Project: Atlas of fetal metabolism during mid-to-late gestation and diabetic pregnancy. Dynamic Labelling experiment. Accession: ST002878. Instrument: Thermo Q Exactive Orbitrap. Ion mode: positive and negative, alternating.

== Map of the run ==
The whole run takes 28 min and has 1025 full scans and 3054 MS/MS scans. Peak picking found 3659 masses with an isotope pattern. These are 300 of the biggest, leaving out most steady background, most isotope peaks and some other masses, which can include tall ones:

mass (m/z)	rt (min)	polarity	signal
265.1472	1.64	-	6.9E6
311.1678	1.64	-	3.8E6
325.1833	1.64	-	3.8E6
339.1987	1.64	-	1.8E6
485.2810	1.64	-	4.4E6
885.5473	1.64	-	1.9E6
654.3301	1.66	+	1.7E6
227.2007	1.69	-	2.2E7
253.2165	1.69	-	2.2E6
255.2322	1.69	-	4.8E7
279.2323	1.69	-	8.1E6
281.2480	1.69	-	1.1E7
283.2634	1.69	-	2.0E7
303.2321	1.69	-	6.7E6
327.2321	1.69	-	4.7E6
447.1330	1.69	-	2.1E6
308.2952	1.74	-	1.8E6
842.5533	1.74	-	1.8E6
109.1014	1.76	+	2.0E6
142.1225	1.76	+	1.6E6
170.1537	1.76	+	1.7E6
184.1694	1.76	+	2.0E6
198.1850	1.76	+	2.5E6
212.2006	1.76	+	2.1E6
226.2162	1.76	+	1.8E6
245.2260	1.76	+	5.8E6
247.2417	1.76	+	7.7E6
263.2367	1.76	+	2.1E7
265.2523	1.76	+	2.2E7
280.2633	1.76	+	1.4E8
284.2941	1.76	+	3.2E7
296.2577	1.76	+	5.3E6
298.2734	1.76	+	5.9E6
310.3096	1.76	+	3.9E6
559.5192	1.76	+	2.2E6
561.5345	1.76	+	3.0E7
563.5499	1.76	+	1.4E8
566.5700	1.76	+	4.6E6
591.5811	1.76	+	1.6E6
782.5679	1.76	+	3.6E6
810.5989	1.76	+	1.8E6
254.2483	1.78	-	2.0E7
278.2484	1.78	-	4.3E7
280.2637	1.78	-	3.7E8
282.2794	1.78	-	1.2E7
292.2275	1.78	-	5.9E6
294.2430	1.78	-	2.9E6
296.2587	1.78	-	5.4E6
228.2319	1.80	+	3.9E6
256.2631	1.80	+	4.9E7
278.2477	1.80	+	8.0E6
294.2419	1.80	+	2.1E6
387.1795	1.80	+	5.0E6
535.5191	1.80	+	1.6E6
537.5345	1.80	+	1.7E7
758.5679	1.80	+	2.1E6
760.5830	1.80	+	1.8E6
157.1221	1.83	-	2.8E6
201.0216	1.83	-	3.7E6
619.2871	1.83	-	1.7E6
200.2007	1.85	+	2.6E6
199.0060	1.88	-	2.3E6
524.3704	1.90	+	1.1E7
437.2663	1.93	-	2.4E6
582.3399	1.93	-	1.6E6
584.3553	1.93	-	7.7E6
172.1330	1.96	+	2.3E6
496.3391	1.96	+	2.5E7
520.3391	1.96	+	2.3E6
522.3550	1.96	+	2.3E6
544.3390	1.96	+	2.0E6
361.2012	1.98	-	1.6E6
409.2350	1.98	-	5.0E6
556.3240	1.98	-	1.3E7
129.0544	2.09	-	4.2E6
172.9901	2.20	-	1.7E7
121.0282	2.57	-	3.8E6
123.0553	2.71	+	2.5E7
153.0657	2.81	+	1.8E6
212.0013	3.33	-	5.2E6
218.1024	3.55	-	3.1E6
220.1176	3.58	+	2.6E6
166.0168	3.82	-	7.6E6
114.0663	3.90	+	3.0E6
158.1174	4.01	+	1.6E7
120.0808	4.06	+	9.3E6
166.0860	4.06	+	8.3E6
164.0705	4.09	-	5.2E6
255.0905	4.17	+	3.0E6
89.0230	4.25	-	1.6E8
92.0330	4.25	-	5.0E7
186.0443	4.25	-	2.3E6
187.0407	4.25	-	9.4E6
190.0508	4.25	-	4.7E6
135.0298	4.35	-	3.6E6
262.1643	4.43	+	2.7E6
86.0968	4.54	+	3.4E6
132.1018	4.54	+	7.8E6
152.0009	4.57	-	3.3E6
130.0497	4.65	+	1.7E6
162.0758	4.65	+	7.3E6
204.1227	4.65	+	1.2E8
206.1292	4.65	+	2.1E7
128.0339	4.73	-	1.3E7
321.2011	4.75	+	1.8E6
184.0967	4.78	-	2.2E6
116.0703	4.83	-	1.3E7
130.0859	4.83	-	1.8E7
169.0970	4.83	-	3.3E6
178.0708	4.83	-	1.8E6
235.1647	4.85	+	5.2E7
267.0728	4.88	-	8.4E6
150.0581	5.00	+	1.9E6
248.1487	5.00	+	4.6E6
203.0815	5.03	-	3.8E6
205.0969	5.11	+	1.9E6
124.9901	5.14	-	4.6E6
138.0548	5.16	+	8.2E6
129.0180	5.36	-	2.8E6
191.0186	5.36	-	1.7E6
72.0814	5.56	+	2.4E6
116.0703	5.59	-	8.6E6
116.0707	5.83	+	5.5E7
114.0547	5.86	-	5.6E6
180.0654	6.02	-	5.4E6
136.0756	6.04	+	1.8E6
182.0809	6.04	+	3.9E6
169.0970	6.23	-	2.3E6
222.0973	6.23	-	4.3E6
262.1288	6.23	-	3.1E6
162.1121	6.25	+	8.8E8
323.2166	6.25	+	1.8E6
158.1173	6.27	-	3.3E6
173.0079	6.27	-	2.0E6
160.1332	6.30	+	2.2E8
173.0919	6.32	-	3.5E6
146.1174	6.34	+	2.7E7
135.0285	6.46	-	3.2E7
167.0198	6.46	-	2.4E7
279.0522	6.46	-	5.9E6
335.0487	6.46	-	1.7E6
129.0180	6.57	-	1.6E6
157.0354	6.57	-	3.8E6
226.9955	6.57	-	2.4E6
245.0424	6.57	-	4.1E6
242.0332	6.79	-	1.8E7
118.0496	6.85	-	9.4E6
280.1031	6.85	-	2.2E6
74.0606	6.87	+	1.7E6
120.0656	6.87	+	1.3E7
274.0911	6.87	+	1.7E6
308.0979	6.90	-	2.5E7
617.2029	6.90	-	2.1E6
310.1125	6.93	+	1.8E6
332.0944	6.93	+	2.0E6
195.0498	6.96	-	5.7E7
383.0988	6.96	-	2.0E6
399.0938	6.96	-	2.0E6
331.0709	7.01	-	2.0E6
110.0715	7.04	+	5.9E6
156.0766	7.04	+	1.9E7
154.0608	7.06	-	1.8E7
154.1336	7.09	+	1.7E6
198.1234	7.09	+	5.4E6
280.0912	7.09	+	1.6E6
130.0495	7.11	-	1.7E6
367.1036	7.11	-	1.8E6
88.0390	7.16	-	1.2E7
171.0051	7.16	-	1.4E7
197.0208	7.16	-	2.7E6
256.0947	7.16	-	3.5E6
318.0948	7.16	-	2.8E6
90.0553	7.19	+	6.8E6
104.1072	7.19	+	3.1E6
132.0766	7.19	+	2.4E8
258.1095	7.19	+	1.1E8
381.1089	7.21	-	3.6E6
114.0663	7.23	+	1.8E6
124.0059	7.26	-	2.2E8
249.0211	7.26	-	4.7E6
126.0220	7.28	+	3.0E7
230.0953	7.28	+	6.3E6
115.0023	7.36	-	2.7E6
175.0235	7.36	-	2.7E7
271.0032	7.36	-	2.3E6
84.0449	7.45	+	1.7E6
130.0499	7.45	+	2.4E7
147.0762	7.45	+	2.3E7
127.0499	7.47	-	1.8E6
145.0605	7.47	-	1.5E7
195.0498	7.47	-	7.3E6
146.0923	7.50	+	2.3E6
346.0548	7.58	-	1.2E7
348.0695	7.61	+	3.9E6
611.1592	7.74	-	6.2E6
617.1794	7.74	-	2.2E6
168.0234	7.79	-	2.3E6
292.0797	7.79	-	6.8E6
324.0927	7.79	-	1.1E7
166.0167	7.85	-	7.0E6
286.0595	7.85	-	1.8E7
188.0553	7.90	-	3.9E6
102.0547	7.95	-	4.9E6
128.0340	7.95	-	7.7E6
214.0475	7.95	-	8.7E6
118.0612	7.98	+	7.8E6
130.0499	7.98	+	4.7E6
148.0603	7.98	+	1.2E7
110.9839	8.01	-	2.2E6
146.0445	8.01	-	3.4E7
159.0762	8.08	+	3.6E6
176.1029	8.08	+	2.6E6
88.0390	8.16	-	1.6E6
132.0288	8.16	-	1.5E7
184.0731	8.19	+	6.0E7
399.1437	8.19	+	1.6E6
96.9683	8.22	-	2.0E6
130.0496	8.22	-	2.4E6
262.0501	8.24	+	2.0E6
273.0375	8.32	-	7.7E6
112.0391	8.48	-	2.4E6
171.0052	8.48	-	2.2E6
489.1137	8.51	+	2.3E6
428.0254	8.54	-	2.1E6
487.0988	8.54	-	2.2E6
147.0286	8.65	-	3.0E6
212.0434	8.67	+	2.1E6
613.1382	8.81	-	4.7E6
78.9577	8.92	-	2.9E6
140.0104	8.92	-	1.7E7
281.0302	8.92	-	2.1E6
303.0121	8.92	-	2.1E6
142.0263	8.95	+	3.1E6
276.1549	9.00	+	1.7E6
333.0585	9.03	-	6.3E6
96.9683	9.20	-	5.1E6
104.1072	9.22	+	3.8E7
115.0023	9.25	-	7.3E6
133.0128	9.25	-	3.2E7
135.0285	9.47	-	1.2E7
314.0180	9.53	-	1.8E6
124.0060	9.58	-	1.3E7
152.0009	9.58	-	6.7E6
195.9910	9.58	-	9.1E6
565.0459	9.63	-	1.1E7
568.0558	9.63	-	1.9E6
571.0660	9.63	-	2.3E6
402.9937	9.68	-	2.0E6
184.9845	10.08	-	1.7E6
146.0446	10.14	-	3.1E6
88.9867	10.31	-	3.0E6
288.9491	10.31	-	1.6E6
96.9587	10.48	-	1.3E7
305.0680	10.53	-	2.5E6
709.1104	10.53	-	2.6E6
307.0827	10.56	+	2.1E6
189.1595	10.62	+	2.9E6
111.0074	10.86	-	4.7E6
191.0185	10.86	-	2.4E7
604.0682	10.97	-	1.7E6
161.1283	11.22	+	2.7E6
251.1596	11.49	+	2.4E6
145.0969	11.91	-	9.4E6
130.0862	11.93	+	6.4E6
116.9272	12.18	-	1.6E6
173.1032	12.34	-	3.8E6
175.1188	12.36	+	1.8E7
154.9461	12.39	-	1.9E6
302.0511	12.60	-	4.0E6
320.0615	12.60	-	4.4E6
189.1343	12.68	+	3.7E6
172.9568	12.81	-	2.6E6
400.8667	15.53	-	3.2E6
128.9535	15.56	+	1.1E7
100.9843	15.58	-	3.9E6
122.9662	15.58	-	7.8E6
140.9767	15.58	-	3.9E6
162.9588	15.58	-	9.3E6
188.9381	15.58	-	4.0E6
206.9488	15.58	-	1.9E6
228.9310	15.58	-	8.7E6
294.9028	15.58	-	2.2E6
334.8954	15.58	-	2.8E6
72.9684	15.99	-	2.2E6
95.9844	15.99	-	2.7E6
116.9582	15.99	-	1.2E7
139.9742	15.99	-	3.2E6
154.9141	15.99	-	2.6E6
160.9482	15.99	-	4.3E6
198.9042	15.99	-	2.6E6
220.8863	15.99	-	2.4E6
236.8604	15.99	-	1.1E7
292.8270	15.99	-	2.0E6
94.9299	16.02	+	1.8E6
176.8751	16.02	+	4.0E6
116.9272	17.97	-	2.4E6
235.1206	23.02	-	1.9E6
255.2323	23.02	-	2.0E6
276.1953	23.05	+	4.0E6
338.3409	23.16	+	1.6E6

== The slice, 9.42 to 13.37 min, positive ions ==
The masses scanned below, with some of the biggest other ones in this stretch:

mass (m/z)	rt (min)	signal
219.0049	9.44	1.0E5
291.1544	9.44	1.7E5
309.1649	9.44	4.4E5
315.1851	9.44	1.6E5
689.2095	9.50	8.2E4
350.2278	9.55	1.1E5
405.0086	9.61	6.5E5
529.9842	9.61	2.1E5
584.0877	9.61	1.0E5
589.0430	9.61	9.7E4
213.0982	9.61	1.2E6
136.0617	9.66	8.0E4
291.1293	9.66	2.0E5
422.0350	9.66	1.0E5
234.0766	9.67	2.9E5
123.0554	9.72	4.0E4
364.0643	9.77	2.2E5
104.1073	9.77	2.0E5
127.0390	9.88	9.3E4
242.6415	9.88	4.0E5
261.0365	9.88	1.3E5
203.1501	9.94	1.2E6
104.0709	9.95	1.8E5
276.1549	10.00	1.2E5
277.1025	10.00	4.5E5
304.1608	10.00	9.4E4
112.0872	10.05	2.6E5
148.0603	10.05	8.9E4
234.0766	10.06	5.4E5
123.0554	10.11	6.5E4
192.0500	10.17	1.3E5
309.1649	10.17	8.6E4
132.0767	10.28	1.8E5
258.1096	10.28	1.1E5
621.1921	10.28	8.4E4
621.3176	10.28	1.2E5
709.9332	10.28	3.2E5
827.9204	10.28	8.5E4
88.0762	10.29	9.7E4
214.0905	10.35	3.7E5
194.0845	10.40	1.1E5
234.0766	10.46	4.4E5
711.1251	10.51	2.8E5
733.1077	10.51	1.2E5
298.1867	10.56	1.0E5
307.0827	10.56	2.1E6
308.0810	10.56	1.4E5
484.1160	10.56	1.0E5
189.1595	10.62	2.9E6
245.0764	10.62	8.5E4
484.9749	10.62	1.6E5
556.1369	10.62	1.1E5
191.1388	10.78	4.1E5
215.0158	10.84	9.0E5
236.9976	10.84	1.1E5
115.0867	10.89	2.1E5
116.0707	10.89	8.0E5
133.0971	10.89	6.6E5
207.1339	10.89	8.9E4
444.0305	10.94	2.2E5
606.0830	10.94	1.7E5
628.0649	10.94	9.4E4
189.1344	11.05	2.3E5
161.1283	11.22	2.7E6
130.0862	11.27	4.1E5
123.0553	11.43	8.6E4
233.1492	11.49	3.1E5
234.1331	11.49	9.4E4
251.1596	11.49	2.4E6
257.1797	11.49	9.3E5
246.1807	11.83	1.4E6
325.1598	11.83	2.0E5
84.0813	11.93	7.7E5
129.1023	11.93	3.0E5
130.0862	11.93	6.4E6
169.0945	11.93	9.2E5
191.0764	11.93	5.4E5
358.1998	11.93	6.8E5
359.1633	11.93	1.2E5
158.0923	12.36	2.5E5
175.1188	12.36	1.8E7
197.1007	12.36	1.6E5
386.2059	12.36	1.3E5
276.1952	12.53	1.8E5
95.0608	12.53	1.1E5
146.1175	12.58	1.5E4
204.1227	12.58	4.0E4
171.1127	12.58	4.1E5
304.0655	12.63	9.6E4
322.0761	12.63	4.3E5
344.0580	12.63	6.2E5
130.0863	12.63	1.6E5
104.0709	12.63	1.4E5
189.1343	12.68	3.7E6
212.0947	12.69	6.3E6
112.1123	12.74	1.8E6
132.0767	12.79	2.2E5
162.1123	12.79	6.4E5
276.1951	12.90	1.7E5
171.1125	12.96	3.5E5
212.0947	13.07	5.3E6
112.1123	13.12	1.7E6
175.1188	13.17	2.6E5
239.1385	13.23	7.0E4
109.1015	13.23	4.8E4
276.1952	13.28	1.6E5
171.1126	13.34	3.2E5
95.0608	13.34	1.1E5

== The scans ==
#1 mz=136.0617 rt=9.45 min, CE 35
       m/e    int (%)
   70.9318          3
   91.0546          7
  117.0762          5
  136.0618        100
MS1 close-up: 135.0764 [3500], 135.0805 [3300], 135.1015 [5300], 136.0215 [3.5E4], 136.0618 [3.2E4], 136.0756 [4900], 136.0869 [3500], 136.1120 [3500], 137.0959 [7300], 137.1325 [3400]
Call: Tentative composition C5H6N5+. The spectrum may be mixed.

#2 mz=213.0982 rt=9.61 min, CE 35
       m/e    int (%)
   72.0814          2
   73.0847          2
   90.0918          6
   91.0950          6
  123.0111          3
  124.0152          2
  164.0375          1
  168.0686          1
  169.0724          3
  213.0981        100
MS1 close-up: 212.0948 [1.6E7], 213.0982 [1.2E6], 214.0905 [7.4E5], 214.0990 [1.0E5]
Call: Ion formula C7H18NO4S+; adduct and structure open. Likely class: Organic sulfonic acids and derivatives. What was isolated is the M+1 isotope of that ion.

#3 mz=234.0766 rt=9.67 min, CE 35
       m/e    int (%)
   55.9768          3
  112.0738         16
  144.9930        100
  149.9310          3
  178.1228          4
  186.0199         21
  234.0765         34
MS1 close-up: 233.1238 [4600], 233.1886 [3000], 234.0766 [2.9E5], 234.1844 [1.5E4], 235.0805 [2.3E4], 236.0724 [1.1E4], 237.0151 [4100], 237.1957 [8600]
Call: [M+Na]+ of C7H17NO4S; best candidate, uncertain: C[N+](C)(CCO)CCCS(=O)(=O)[O-]. Likely class: Organic sulfonic acids and derivatives.
Possible structures for C7H17NO4S [M+Na]+ (probability): C[N+](C)(CCO)CCCS(=O)(=O)[O-], p=0.53 | other, p=0.47
Peaks: 112.0738 C4H11NNaO+ (loss of C3H6O3S) | 144.9930 C3H6NaO3S+ (loss of C4H11NO) | 234.0765 precursor

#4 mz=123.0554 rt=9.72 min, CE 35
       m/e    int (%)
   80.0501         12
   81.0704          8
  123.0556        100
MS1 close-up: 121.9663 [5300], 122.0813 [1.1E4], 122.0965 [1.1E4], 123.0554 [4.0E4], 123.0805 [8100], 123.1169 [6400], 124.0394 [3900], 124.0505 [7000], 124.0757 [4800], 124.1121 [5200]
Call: Tentatively Nicotinamide, NC(=O)c1cccnc1 or a related isomer (C6H6N2O, [M+H]+). Likely class: Pyridines and derivatives.
Possible structures for C6H6N2O [M+H]+ (probability): Nicotinamide, NC(=O)c1cccnc1, p=0.37 | other, p=0.63
Peaks: 80.0501 C5H6N+ (loss of HNCO) | 123.0556 precursor

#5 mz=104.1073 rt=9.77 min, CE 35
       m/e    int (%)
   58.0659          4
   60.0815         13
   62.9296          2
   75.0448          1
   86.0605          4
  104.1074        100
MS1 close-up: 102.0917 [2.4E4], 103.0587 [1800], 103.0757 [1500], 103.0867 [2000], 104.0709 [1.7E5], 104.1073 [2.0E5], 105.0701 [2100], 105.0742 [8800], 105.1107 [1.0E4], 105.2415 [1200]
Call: Tentatively Choline, C[N+](C)(C)CCO or a related isomer (C5H14NO, [M]+). Likely class: Organonitrogen compounds.
Possible structures for C5H14NO [M]+ (probability): Choline, C[N+](C)(C)CCO, p=0.37 | other, p=0.63
Peaks: 58.0659 C3H8N+ (loss of C2H6O) | 60.0815 C3H10N+ (loss of C2H4O) | 104.1074 precursor

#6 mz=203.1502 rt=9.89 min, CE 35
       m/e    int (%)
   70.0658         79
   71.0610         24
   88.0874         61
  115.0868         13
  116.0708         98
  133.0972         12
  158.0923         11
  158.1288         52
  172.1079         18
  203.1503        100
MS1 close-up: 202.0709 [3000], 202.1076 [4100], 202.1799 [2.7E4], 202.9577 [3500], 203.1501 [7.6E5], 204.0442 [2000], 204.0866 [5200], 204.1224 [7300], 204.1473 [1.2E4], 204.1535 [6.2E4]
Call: Tentatively Symmetric dimethylarginine, CN=C(NC)NCCCC(N)C(=O)O or a related isomer (C8H18N4O2, [M+H]+). Likely class: Carboxylic acids and derivatives.
Possible structures for C8H18N4O2 [M+H]+ (probability): Symmetric dimethylarginine, CN=C(NC)NCCCC(N)C(=O)O, p=0.26 | N,N-dimethylarginine, [H]N=C(NCCCC(N)C(=O)O)N(C)C, p=0.12 | other, p=0.62
Peaks: 70.0658 C4H8N+ (loss of C4H11N3O2) | 71.0610 C3H7N2+ (loss of C5H12N2O2) | 88.0874 C3H10N3+ (loss of C5H9NO2) | 115.0868 C5H11N2O+ (loss of C3H8N2O) | 116.0708 C5H10NO2+ (loss of C3H9N3) | 133.0972 C5H13N2O2+ (loss of C3H6N2) | 158.0923 C6H12N3O2+ (loss of C2H7N) | 158.1288 C7H16N3O+ (loss of CH3NO) | 172.1079 C7H14N3O2+ (loss of CH5N) | 203.1503 precursor

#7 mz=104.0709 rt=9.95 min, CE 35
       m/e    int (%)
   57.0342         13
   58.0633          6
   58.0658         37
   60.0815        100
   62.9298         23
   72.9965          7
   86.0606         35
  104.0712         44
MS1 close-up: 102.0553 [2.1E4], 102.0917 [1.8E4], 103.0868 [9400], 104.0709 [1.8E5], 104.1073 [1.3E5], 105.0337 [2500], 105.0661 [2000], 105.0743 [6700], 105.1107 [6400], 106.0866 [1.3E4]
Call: Likely 3-aminoisobutanoic acid, CC(CN)C(=O)O or a close isomer (C4H9NO2, [M+H]+). Likely class: Carboxylic acids and derivatives.
Possible structures for C4H9NO2 [M+H]+ (probability): 3-aminoisobutanoic acid, CC(CN)C(=O)O, p=0.44 | other, p=0.56
Peaks: 57.0342 C3H5O+ (loss of CH5NO) | 58.0658 C3H8N+ (loss of CH2O2) | 60.0815 C3H10N+ (loss of CO2) | 86.0606 C4H8NO+ (loss of H2O) | 104.0712 precursor

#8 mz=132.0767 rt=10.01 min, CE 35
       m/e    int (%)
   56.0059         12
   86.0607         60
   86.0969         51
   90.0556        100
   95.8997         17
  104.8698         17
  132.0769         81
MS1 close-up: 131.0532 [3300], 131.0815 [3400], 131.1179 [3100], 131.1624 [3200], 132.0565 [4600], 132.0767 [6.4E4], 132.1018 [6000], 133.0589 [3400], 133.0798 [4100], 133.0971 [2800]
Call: Likely Creatine, CN(CC(=O)O)C(=N)N (C4H9N3O2, [M+H]+).

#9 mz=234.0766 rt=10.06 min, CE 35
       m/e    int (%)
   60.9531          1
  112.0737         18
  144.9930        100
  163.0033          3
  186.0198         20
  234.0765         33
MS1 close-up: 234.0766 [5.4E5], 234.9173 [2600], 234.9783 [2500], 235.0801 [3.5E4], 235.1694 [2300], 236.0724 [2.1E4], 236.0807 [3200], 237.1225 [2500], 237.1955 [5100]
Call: [M+Na]+ of C7H17NO4S; best candidate, uncertain: C[N+](C)(CCO)CCCS(=O)(=O)[O-]. Likely class: Organic sulfonic acids and derivatives.
Possible structures for C7H17NO4S [M+Na]+ (probability): C[N+](C)(CCO)CCCS(=O)(=O)[O-], p=0.53 | other, p=0.47
Peaks: 112.0737 C4H11NNaO+ (loss of C3H6O3S) | 144.9930 C3H6NaO3S+ (loss of C4H11NO) | 234.0765 precursor

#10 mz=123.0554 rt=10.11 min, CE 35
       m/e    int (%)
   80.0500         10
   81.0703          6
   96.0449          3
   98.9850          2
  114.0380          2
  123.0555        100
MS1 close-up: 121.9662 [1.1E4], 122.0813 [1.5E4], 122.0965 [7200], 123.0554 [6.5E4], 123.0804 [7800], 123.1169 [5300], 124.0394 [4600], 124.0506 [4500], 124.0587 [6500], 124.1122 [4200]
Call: [M+H]+ of C6H6N2O; best candidate, uncertain: Nicotinamide, NC(=O)c1cccnc1. Likely class: Pyridines and derivatives.
Possible structures for C6H6N2O [M+H]+ (probability): Nicotinamide, NC(=O)c1cccnc1, p=0.51 | Isonicotinamide, NC(=O)c1ccncc1, p=0.20 | other, p=0.29
Peaks: 80.0500 C5H6N+ (loss of HNCO) | 96.0449 C5H6NO+ (loss of HCN) | 123.0555 precursor

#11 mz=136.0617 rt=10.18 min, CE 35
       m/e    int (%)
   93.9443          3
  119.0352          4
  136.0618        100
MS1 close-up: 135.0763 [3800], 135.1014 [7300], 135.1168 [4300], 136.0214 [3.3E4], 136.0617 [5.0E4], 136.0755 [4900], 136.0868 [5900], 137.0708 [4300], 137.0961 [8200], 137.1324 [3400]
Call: Ion formula C5H6N5+; adduct and structure open. This scan alone may not settle the call.
Peaks: 119.0352 C5H3N4+ (loss of NH3) | 136.0618 precursor

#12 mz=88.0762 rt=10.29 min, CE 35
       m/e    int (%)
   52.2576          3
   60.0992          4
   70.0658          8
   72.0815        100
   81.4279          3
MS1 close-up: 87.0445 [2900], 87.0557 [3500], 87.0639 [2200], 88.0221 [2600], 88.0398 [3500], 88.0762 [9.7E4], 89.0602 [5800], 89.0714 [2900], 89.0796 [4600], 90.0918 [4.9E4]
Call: Ion formula C4H10NO+; adduct and structure open.

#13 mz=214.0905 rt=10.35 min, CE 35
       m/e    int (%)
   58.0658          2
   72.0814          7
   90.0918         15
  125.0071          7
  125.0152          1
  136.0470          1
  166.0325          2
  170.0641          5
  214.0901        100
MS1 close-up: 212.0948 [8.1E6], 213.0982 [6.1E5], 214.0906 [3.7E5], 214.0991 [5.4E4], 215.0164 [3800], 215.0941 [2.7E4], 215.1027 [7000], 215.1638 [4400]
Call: Tentative composition C7H18NO4S+. Likely class: Organic sulfonic acids and derivatives. What was isolated is the M+2 isotope of that ion.

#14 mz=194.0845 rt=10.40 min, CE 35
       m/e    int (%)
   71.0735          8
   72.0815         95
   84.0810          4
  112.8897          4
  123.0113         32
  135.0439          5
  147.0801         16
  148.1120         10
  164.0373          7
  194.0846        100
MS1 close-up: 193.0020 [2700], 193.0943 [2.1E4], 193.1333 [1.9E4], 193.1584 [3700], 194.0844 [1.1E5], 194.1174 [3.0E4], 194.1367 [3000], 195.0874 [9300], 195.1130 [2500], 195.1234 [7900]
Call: Tentative composition C7H16NO3S+.
Peaks: 72.0815 C4H10N+ (loss of C3H6O3S) | 84.0810 C5H10N+ (loss of C2H6O3S) | 123.0113 C3H7O3S+ (loss of C4H9N) | 164.0373 C5H10NO3S+ (loss of C2H6) | 194.0846 precursor

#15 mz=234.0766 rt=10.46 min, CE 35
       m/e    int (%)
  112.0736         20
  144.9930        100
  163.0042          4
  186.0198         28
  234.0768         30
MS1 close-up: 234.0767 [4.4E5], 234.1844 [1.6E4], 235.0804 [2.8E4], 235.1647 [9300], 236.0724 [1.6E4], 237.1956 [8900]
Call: [M+Na]+ of C7H17NO4S; best candidate, uncertain: C[N+](C)(CCO)CCCS(=O)(=O)[O-]. Likely class: Organic sulfonic acids and derivatives.
Possible structures for C7H17NO4S [M+Na]+ (probability): C[N+](C)(CCO)CCCS(=O)(=O)[O-], p=0.53 | other, p=0.47
Peaks: 112.0736 C4H11NNaO+ (loss of C3H6O3S) | 144.9930 C3H6NaO3S+ (loss of C4H11NO) | 163.0042 C3H8NaO4S+ (loss of C4H9N) | 234.0768 precursor

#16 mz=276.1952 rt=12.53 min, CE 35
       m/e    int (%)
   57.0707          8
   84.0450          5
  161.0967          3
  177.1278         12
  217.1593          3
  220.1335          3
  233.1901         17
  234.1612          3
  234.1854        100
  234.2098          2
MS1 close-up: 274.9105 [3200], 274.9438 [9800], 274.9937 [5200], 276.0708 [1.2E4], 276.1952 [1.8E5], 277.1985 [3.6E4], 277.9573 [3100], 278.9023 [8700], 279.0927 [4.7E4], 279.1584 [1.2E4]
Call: Ion formula C17H26NO2+; adduct and structure open.
Peaks: 57.0707 C4H9+ | 84.0450 C4H6NO+ (loss of C13H20O) | 177.1278 C12H17O+ (loss of C5H9NO) | 233.1901 C16H25O+ (loss of HNCO) | 234.1854 C15H24NO+ (loss of C2H2O)

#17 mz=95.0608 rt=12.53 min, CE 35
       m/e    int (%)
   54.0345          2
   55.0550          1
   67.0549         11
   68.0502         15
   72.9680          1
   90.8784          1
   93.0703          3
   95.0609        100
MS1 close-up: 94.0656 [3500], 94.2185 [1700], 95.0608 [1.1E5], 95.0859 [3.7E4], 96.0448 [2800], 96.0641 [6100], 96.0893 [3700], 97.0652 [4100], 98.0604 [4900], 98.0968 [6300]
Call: C5H7N2+; most likely C5H6N2 as [M+H]+. No structure assigned.
Possible structures for C5H6N2 [M+H]+ (probability): 2-methylpyrazine, Cc1cnccn1, p=0.37 | other, p=0.63
Peaks: 54.0345 C3H4N+ (loss of C2H3N) | 55.0550 C4H7+ (loss of CN2) | 68.0502 C4H6N+ (loss of HCN) | 95.0609 precursor

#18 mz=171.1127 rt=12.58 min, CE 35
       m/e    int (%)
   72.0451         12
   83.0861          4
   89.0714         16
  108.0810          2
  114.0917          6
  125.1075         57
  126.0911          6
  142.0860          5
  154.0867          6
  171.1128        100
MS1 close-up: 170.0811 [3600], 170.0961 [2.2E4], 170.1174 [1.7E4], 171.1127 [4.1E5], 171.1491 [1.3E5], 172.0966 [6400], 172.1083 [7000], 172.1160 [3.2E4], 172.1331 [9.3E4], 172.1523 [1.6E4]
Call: Ion formula C8H15N2O2+; adduct and structure open.
Peaks: 72.0451 C3H6NO+ (loss of C5H9NO) | 83.0861 C6H11+ (loss of C2H4N2O2) | 89.0714 C3H9N2O+ (loss of C5H6O) | 114.0917 C6H12NO+ (loss of C2H3NO) | 125.1075 C7H13N2+ (loss of CH2O2) | 126.0911 C7H12NO+ (loss of CH3NO) | 142.0860 C7H12NO2+ (loss of CH3N) | 154.0867 C8H12NO2+ (loss of NH3) | 171.1128 precursor

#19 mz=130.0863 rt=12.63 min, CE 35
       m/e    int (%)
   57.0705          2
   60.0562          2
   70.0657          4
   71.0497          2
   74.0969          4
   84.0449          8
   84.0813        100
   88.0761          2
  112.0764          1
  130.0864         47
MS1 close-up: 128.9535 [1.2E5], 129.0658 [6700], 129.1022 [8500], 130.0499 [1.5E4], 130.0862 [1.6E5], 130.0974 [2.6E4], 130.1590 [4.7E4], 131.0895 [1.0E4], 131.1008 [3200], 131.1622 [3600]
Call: C6H12NO2+; most likely C6H11NO2 as [M+H]+. No structure assigned. Likely class: Carboxylic acids and derivatives.
Possible structures for C6H11NO2 [M+H]+ (probability): Pipecolic acid, O=C(O)C1CCCCN1, p=0.31 | other, p=0.69
Peaks: 84.0449 C4H6NO+ (loss of C2H6O) | 84.0813 C5H10N+ (loss of CH2O2) | 130.0864 precursor

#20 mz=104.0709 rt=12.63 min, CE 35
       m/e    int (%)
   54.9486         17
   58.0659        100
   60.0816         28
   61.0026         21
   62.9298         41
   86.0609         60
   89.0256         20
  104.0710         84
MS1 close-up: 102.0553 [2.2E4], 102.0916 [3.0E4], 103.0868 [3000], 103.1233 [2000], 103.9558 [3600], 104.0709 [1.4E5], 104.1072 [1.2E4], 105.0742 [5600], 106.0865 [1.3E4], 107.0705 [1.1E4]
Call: C4H10NO2+; most likely C4H9NO2 as [M+H]+. No structure assigned. Likely class: Carboxylic acids and derivatives.
Possible structures for C4H9NO2 [M+H]+ (probability): 3-aminoisobutanoic acid, CC(CN)C(=O)O, p=0.23 | other, p=0.77
Peaks: 58.0659 C3H8N+ (loss of CH2O2) | 60.0816 C3H10N+ (loss of CO2) | 86.0609 C4H8NO+ (loss of H2O) | 104.0710 precursor

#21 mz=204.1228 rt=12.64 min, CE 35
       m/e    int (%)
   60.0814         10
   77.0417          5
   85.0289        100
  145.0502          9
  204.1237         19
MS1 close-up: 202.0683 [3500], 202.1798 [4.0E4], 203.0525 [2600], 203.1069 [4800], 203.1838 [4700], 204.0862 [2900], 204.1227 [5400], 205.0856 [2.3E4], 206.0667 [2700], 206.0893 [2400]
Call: Ion formula C9H18NO4+; adduct and structure open. Likely class: Carboxylic acids and derivatives.
Peaks: 60.0814 C3H10N+ (loss of C6H8O4) | 85.0289 C4H5O2+ (loss of C5H13NO2) | 145.0502 C6H9O4+ (loss of C3H9N) | 204.1237 precursor

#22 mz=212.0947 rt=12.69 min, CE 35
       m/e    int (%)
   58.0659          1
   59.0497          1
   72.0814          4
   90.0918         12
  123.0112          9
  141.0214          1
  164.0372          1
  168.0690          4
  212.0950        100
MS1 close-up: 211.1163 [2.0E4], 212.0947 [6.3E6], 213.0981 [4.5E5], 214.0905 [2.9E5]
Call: Ion formula C7H18NO4S+; adduct and structure open. Likely class: Organic sulfonic acids and derivatives.
Peaks: 58.0659 C3H8N+ (loss of C4H10O4S) | 59.0497 C3H7O+ (loss of C4H11NO3S) | 72.0814 C4H10N+ (loss of C3H8O4S) | 90.0918 C4H12NO+ (loss of C3H6O3S) | 123.0112 C3H7O3S+ (loss of C4H11NO) | 141.0214 C3H9O4S+ (loss of C4H9N) | 164.0372 C5H10NO3S+ | 168.0690 C5H14NO3S+ (loss of C2H4O) | 212.0950 precursor

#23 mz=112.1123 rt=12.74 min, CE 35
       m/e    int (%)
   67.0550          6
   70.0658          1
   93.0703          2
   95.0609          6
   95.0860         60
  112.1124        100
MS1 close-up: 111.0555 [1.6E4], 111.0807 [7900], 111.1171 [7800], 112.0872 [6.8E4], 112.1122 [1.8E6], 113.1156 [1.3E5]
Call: Ion formula C7H14N+; adduct and structure open.
Peaks: 67.0550 C5H7+ (loss of C2H7N) | 95.0860 C7H11+ (loss of NH3) | 112.1124 precursor

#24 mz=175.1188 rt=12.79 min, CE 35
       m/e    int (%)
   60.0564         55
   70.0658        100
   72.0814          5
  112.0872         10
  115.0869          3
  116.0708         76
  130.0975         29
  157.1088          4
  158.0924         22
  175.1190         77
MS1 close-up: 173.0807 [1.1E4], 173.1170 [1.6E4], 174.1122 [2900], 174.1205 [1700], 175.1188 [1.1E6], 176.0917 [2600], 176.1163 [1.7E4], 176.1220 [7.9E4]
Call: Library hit: Arginine; C6H14N4O2; [M+H]+; N=C(N)NCCCC(N)C(=O)O. Compound class: Carboxylic acids and derivatives.
Peaks: 70.0658 C4H8N+ (loss of C2H7N3O2) | 72.0814 C4H10N+ (loss of C2H5N3O2) | 112.0872 C5H10N3+ (loss of CH5NO2) | 115.0869 C5H11N2O+ (loss of CH4N2O) | 116.0708 C5H10NO2+ (loss of CH5N3) | 130.0975 C5H12N3O+ (loss of CH3NO) | 157.1088 C6H13N4O+ (loss of H2O) | 158.0924 C6H12N3O2+ (loss of NH3) | 175.1190 precursor

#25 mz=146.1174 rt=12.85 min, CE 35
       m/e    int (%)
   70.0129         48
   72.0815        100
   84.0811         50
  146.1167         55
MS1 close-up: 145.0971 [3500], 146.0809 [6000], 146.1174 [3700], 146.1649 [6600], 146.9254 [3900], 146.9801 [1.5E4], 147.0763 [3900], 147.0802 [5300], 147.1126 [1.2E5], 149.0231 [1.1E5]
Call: Ion formula C7H16NO2+; adduct and structure open.
Peaks: 72.0815 C4H10N+ (loss of C3H6O2) | 84.0811 C5H10N+ (loss of C2H6O2) | 146.1167 precursor

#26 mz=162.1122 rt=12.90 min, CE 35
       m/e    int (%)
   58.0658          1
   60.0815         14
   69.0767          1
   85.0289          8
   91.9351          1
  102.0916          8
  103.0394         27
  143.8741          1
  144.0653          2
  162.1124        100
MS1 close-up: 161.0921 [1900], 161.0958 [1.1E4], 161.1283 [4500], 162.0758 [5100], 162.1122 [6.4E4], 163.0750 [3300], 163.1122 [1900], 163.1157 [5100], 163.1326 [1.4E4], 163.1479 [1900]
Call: Ion formula C7H16NO3+; adduct and structure open.
Peaks: 60.0815 C3H10N+ (loss of C4H6O3) | 85.0289 C4H5O2+ | 102.0916 C5H12NO+ (loss of C2H4O2) | 103.0394 C4H7O3+ (loss of C3H9N) | 162.1124 precursor

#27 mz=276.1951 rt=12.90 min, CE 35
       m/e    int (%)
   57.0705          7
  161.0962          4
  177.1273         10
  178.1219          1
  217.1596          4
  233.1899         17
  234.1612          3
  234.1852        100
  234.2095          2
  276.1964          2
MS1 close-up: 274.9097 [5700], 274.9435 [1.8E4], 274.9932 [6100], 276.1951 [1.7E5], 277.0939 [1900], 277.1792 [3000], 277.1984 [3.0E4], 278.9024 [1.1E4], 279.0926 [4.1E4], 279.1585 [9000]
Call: Ion formula C17H26NO2+; adduct and structure open.
Peaks: 57.0705 C4H9+ | 161.0962 C11H13O+ (loss of C6H13NO) | 177.1273 C12H17O+ (loss of C5H9NO) | 233.1899 C16H25O+ (loss of HNCO) | 234.1852 C15H24NO+ (loss of C2H2O) | 276.1964 precursor

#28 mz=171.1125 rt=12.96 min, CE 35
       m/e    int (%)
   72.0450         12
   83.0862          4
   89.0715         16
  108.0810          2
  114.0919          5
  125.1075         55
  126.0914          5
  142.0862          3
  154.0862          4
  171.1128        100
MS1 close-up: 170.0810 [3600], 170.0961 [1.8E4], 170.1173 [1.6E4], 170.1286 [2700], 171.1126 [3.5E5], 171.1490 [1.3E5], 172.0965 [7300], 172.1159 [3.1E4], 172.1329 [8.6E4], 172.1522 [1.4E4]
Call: Ion formula C8H15N2O2+; adduct and structure open.
Peaks: 72.0450 C3H6NO+ (loss of C5H9NO) | 83.0862 C6H11+ (loss of C2H4N2O2) | 89.0715 C3H9N2O+ (loss of C5H6O) | 114.0919 C6H12NO+ (loss of C2H3NO) | 125.1075 C7H13N2+ (loss of CH2O2) | 126.0914 C7H12NO+ (loss of CH3NO) | 142.0862 C7H12NO2+ (loss of CH3N) | 154.0862 C8H12NO2+ (loss of NH3) | 171.1128 precursor

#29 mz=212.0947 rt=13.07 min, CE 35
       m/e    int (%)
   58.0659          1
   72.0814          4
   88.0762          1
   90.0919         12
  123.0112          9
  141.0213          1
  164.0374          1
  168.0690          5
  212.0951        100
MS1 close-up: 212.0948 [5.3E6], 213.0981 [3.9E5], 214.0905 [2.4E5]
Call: Ion formula C7H18NO4S+; adduct and structure open. Likely class: Organic sulfonic acids and derivatives.
Peaks: 58.0659 C3H8N+ (loss of C4H10O4S) | 72.0814 C4H10N+ (loss of C3H8O4S) | 88.0762 C4H10NO+ (loss of C3H8O3S) | 90.0919 C4H12NO+ (loss of C3H6O3S) | 123.0112 C3H7O3S+ (loss of C4H11NO) | 141.0213 C3H9O4S+ (loss of C4H9N) | 164.0374 C5H10NO3S+ | 168.0690 C5H14NO3S+ (loss of C2H4O) | 212.0951 precursor

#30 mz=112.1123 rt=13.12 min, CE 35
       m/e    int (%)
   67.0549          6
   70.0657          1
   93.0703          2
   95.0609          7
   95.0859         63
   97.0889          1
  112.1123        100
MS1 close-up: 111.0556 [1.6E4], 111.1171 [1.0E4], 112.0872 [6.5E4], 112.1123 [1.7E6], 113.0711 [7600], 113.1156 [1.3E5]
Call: Ion formula C7H14N+; adduct and structure open.
Peaks: 67.0549 C5H7+ (loss of C2H7N) | 95.0859 C7H11+ (loss of NH3) | 112.1123 precursor

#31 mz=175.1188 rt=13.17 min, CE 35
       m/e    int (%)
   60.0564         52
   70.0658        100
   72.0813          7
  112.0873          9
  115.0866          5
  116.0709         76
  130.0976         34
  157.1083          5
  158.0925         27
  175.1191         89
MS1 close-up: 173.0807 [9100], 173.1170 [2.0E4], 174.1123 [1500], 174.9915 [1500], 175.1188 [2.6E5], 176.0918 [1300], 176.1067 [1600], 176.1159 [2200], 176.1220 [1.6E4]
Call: Arginine, C6H14N4O2, [M+H]+, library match (level 2). SMILES N=C(N)NCCCC(N)C(=O)O. (Carboxylic acids and derivatives).
Peaks: 70.0658 C4H8N+ (loss of C2H7N3O2) | 72.0813 C4H10N+ (loss of C2H5N3O2) | 112.0873 C5H10N3+ (loss of CH5NO2) | 115.0866 C5H11N2O+ (loss of CH4N2O) | 116.0709 C5H10NO2+ (loss of CH5N3) | 130.0976 C5H12N3O+ (loss of CH3NO) | 157.1083 C6H13N4O+ (loss of H2O) | 158.0925 C6H12N3O2+ (loss of NH3) | 175.1191 precursor

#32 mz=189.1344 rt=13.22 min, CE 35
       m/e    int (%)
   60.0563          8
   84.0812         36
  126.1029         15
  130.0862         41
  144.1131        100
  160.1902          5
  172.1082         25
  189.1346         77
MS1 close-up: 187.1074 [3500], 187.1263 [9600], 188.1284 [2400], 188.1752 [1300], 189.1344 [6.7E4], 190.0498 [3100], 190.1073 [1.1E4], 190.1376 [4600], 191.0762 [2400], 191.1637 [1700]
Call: Neutral formula C7H16N4O2 ([M+H]+); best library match Homoarginine, SMILES N=C(N)NCCCCC(N)C(=O)O. (Carboxylic acids and derivatives).
Peaks: 84.0812 C5H10N+ (loss of C2H7N3O2) | 126.1029 C6H12N3+ (loss of CH5NO2) | 130.0862 C6H12NO2+ (loss of CH5N3) | 144.1131 C6H14N3O+ (loss of CH3NO) | 172.1082 C7H14N3O2+ (loss of NH3) | 189.1346 precursor

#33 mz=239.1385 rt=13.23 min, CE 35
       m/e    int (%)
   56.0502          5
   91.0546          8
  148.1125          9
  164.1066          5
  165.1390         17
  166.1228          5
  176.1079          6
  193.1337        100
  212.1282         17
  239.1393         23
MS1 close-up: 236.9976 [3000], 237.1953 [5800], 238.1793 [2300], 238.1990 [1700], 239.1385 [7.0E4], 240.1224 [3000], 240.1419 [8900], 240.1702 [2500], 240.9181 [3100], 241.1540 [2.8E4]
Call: Ion formula C12H19N2O3+; adduct and structure open. Likely class: Carboxylic acids and derivatives.
Possible structures for C12H18N2O3 [M+H]+ (probability): O=C(O)C1C2CNCC(C2)C2CCCC(=O)N21, p=0.04 | 2-amino-6-(2-formyl-5-methylpyrrol-1-yl)hexanoic acid, Cc1ccc(C=O)n1CCCCC(N)C(=O)O (in silico), p=0.04 | O=C(O)C1CC2(CN1)CC1(CCCC1)NC2=O, p=0.03 | other, p=0.89
Peaks: 56.0502 C3H6N+ (loss of C9H13NO3) | 91.0546 C7H7+ (loss of C5H12N2O3) | 148.1125 C10H14N+ (loss of C2H5NO3) | 164.1066 C10H14NO+ (loss of C2H5NO2) | 165.1390 C10H17N2+ (loss of C2H2O3) | 166.1228 C10H16NO+ (loss of C2H3NO2) | 176.1079 C11H14NO+ (loss of CH5NO2) | 193.1337 C11H17N2O+ (loss of CH2O2) | 212.1282 C11H18NO3+ (loss of HCN) | 239.1393 precursor

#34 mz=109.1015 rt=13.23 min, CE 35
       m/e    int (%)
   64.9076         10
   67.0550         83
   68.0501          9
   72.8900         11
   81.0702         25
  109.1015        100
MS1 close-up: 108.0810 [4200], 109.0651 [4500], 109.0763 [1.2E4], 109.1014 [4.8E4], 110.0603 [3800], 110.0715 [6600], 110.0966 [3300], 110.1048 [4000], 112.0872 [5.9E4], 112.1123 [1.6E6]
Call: Ion formula C8H13+; adduct and structure open.
Peaks: 67.0550 C5H7+ (loss of C3H6) | 81.0702 C6H9+ (loss of C2H4) | 109.1015 precursor

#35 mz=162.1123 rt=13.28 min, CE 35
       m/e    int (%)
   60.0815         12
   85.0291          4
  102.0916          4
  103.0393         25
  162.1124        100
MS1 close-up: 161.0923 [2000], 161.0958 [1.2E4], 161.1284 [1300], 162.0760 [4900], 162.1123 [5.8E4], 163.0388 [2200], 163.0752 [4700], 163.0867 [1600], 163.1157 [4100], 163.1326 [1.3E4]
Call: Ion formula C7H16NO3+; adduct and structure open.
Peaks: 60.0815 C3H10N+ (loss of C4H6O3) | 85.0291 C4H5O2+ | 102.0916 C5H12NO+ (loss of C2H4O2) | 103.0393 C4H7O3+ (loss of C3H9N) | 162.1124 precursor

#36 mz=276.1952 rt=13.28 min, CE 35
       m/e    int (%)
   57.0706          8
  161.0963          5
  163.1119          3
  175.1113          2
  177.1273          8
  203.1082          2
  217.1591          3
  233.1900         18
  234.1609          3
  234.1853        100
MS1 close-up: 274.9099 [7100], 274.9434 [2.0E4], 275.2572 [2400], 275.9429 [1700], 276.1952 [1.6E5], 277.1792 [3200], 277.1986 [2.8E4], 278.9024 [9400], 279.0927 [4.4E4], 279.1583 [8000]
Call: Ion formula C17H26NO2+; adduct and structure open.
Peaks: 57.0706 C4H9+ | 161.0963 C11H13O+ (loss of C6H13NO) | 177.1273 C12H17O+ (loss of C5H9NO) | 233.1900 C16H25O+ (loss of HNCO) | 234.1853 C15H24NO+ (loss of C2H2O)

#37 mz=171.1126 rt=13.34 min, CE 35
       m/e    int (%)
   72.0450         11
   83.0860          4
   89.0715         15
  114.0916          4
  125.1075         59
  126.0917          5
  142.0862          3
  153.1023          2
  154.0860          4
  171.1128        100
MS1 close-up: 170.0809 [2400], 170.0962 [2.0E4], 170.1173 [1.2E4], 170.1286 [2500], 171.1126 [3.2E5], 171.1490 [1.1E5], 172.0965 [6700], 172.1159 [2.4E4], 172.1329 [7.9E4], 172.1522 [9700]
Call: Ion formula C8H15N2O2+; adduct and structure open.
Peaks: 72.0450 C3H6NO+ (loss of C5H9NO) | 83.0860 C6H11+ (loss of C2H4N2O2) | 89.0715 C3H9N2O+ (loss of C5H6O) | 114.0916 C6H12NO+ (loss of C2H3NO) | 125.1075 C7H13N2+ (loss of CH2O2) | 126.0917 C7H12NO+ (loss of CH3NO) | 142.0862 C7H12NO2+ (loss of CH3N) | 154.0860 C8H12NO2+ (loss of NH3) | 171.1128 precursor

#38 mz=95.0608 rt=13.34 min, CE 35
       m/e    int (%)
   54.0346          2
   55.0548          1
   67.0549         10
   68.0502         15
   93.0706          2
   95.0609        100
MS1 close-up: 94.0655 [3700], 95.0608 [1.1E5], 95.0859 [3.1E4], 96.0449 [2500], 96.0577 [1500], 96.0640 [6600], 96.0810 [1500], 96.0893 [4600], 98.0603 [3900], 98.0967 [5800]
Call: C5H7N2+; most likely C5H6N2 as [M+H]+. No structure assigned.
Possible structures for C5H6N2 [M+H]+ (probability): 2-methylpyrazine, Cc1cnccn1, p=0.37 | other, p=0.63
Peaks: 54.0346 C3H4N+ (loss of C2H3N) | 55.0548 C4H7+ (loss of CN2) | 68.0502 C4H6N+ (loss of HCN) | 95.0609 precursor

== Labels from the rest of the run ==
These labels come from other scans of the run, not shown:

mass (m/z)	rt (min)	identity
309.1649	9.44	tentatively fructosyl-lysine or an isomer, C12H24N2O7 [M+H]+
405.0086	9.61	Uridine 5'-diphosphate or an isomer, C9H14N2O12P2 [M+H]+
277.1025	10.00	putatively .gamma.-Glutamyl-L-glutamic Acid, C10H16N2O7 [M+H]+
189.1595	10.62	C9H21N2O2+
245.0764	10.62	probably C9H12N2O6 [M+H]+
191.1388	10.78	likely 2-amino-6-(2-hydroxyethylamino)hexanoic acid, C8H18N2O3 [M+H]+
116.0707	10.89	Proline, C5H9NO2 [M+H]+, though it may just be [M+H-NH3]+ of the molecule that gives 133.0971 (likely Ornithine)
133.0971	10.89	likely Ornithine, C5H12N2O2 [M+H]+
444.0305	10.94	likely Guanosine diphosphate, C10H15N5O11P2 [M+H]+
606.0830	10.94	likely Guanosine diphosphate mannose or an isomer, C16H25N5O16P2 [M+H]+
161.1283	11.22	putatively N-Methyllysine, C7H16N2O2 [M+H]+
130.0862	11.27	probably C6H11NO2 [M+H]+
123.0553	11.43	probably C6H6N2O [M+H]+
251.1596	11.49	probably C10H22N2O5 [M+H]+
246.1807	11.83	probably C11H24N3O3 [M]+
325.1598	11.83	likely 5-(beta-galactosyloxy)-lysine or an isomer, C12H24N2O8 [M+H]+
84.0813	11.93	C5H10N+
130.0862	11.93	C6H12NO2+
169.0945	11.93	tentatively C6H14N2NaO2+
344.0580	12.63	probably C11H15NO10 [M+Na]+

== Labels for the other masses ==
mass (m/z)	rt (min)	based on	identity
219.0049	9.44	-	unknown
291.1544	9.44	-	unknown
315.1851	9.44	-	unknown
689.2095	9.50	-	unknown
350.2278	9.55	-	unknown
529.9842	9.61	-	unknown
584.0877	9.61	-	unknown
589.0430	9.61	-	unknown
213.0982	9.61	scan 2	perhaps an isotope peak of C7H18NO4S+
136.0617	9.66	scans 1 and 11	tentatively C5H6N5+ (the spectrum may be mixed)
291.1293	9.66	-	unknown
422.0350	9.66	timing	probably [M+NH4]+ of the molecule that gives 405.0086 (Uridine 5'-diphosphate or an isomer)
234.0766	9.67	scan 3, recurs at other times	tentatively C[N+](C)(CCO)CCCS(=O)(=O)[O-], C7H17NO4S [M+Na]+, usually a lab contaminant (perhaps background, or a peak's tail)
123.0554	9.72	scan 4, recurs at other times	tentatively Nicotinamide or an isomer, C6H6N2O [M+H]+ (perhaps background, or a peak's tail)
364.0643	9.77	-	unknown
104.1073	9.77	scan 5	tentatively Choline or an isomer, C5H14NO [M]+
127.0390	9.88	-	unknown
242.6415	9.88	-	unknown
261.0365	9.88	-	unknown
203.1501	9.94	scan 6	tentatively Symmetric dimethylarginine or an isomer, C8H18N4O2 [M+H]+
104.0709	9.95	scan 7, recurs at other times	likely 3-aminoisobutanoic acid or an isomer, C4H9NO2 [M+H]+ (perhaps background, or a peak's tail)
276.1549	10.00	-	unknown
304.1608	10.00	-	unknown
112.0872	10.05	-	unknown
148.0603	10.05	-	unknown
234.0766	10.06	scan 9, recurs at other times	tentatively C[N+](C)(CCO)CCCS(=O)(=O)[O-], C7H17NO4S [M+Na]+, usually a lab contaminant (perhaps background, or a peak's tail)
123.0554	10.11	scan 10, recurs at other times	tentatively Nicotinamide, C6H6N2O [M+H]+ (perhaps background, or a peak's tail)
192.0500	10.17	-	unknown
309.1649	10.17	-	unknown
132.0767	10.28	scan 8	likely Creatine, C4H9N3O2 [M+H]+
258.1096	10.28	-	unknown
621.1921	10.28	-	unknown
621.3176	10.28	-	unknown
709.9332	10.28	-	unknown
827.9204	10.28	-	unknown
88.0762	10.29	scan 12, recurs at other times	probably C4H10NO+ (perhaps background, or a peak's tail)
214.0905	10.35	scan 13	perhaps an isotope peak of C7H18NO4S+
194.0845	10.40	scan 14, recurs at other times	tentatively C7H16NO3S+ (perhaps background, or a peak's tail)
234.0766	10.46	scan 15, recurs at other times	tentatively C[N+](C)(CCO)CCCS(=O)(=O)[O-], C7H17NO4S [M+Na]+, usually a lab contaminant (perhaps background, or a peak's tail)
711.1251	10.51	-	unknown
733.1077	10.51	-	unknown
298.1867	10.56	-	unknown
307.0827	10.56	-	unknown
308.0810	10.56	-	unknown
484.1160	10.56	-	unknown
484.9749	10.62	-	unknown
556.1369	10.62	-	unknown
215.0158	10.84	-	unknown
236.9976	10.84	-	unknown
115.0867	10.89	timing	probably [M+H-H2O]+ of the molecule that gives 133.0971 (likely Ornithine)
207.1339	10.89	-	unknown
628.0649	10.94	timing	probably [M+Na]+ of the molecule that gives 606.0830 (likely Guanosine diphosphate mannose or an isomer)
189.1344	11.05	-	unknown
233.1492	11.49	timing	probably [M+H-H2O]+ of the molecule that gives 251.1596 (C10H22N2O5)
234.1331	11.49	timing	probably [M+H-NH3]+ of the molecule that gives 251.1596 (C10H22N2O5)
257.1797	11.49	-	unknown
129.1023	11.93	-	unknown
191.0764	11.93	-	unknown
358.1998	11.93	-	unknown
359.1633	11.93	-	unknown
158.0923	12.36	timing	probably [M+H-NH3]+ of the molecule that gives 175.1188 (putatively Arginine)
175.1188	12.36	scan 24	putatively Arginine, C6H14N4O2 [M+H]+
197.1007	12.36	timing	probably [M+Na]+ of the molecule that gives 175.1188 (putatively Arginine)
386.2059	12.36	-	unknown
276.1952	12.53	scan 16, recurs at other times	C17H26NO2+ (perhaps background, or a peak's tail)
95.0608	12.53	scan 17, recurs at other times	probably C5H6N2 [M+H]+ (perhaps background, or a peak's tail)
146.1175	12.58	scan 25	C7H16NO2+
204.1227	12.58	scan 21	C9H18NO4+
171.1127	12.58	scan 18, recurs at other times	C8H15N2O2+ (perhaps background, or a peak's tail)
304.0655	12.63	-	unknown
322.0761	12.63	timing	probably [M+H]+ of the molecule that gives 344.0580 (C11H15NO10)
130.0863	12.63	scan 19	probably C6H11NO2 [M+H]+
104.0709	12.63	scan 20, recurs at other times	probably C4H9NO2 [M+H]+ (perhaps background, or a peak's tail)
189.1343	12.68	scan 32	putatively Homoarginine, C7H16N4O2 [M+H]+
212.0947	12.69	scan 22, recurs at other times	C7H18NO4S+ (perhaps background, or a peak's tail)
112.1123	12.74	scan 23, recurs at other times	C7H14N+ (perhaps background, or a peak's tail)
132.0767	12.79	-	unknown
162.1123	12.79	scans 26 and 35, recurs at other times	C7H16NO3+ (perhaps background, or a peak's tail)
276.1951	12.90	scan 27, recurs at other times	C17H26NO2+ (perhaps background, or a peak's tail)
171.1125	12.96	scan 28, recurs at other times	C8H15N2O2+ (perhaps background, or a peak's tail)
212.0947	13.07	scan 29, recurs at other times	C7H18NO4S+ (perhaps background, or a peak's tail)
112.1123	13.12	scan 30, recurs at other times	C7H14N+ (perhaps background, or a peak's tail)
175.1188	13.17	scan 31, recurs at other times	putatively Arginine, C6H14N4O2 [M+H]+ (perhaps background, or a peak's tail)
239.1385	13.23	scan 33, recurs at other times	C12H19N2O3+ (perhaps background, or a peak's tail)
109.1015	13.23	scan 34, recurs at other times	C8H13+ (perhaps background, or a peak's tail)
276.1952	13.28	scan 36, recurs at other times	C17H26NO2+ (perhaps background, or a peak's tail)
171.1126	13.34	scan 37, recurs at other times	C8H15N2O2+ (perhaps background, or a peak's tail)
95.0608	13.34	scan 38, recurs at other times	probably C5H6N2 [M+H]+ (perhaps background, or a peak's tail)

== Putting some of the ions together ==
- At 9.61 min, 2 masses probably come from one molecule, Uridine 5'-diphosphate or an isomer (C9H14N2O12P2): 405.0086 [M+H]+ and 422.0350 [M+NH4]+.
- At 10.89 min, 2 masses probably come from one molecule, likely Ornithine (C5H12N2O2): 133.0971 [M+H]+ and 115.0867 [M+H-H2O]+.
- At 10.94 min, 2 masses probably come from one molecule, likely Guanosine diphosphate mannose or an isomer (C16H25N5O16P2): 606.0830 [M+H]+ and 628.0649 [M+Na]+.
- At 11.49 min, 3 masses probably come from one molecule, C10H22N2O5: 251.1596 [M+H]+, 233.1492 [M+H-H2O]+ and 234.1331 [M+H-NH3]+.
- At 12.36 min, 3 masses probably come from one molecule, putatively Arginine (C6H14N4O2): 175.1188 [M+H]+, 197.1007 [M+Na]+ and 158.0923 [M+H-NH3]+.
- At 12.63 min, 2 masses probably come from one molecule, C11H15NO10: 344.0580 [M+Na]+ and 322.0761 [M+H]+.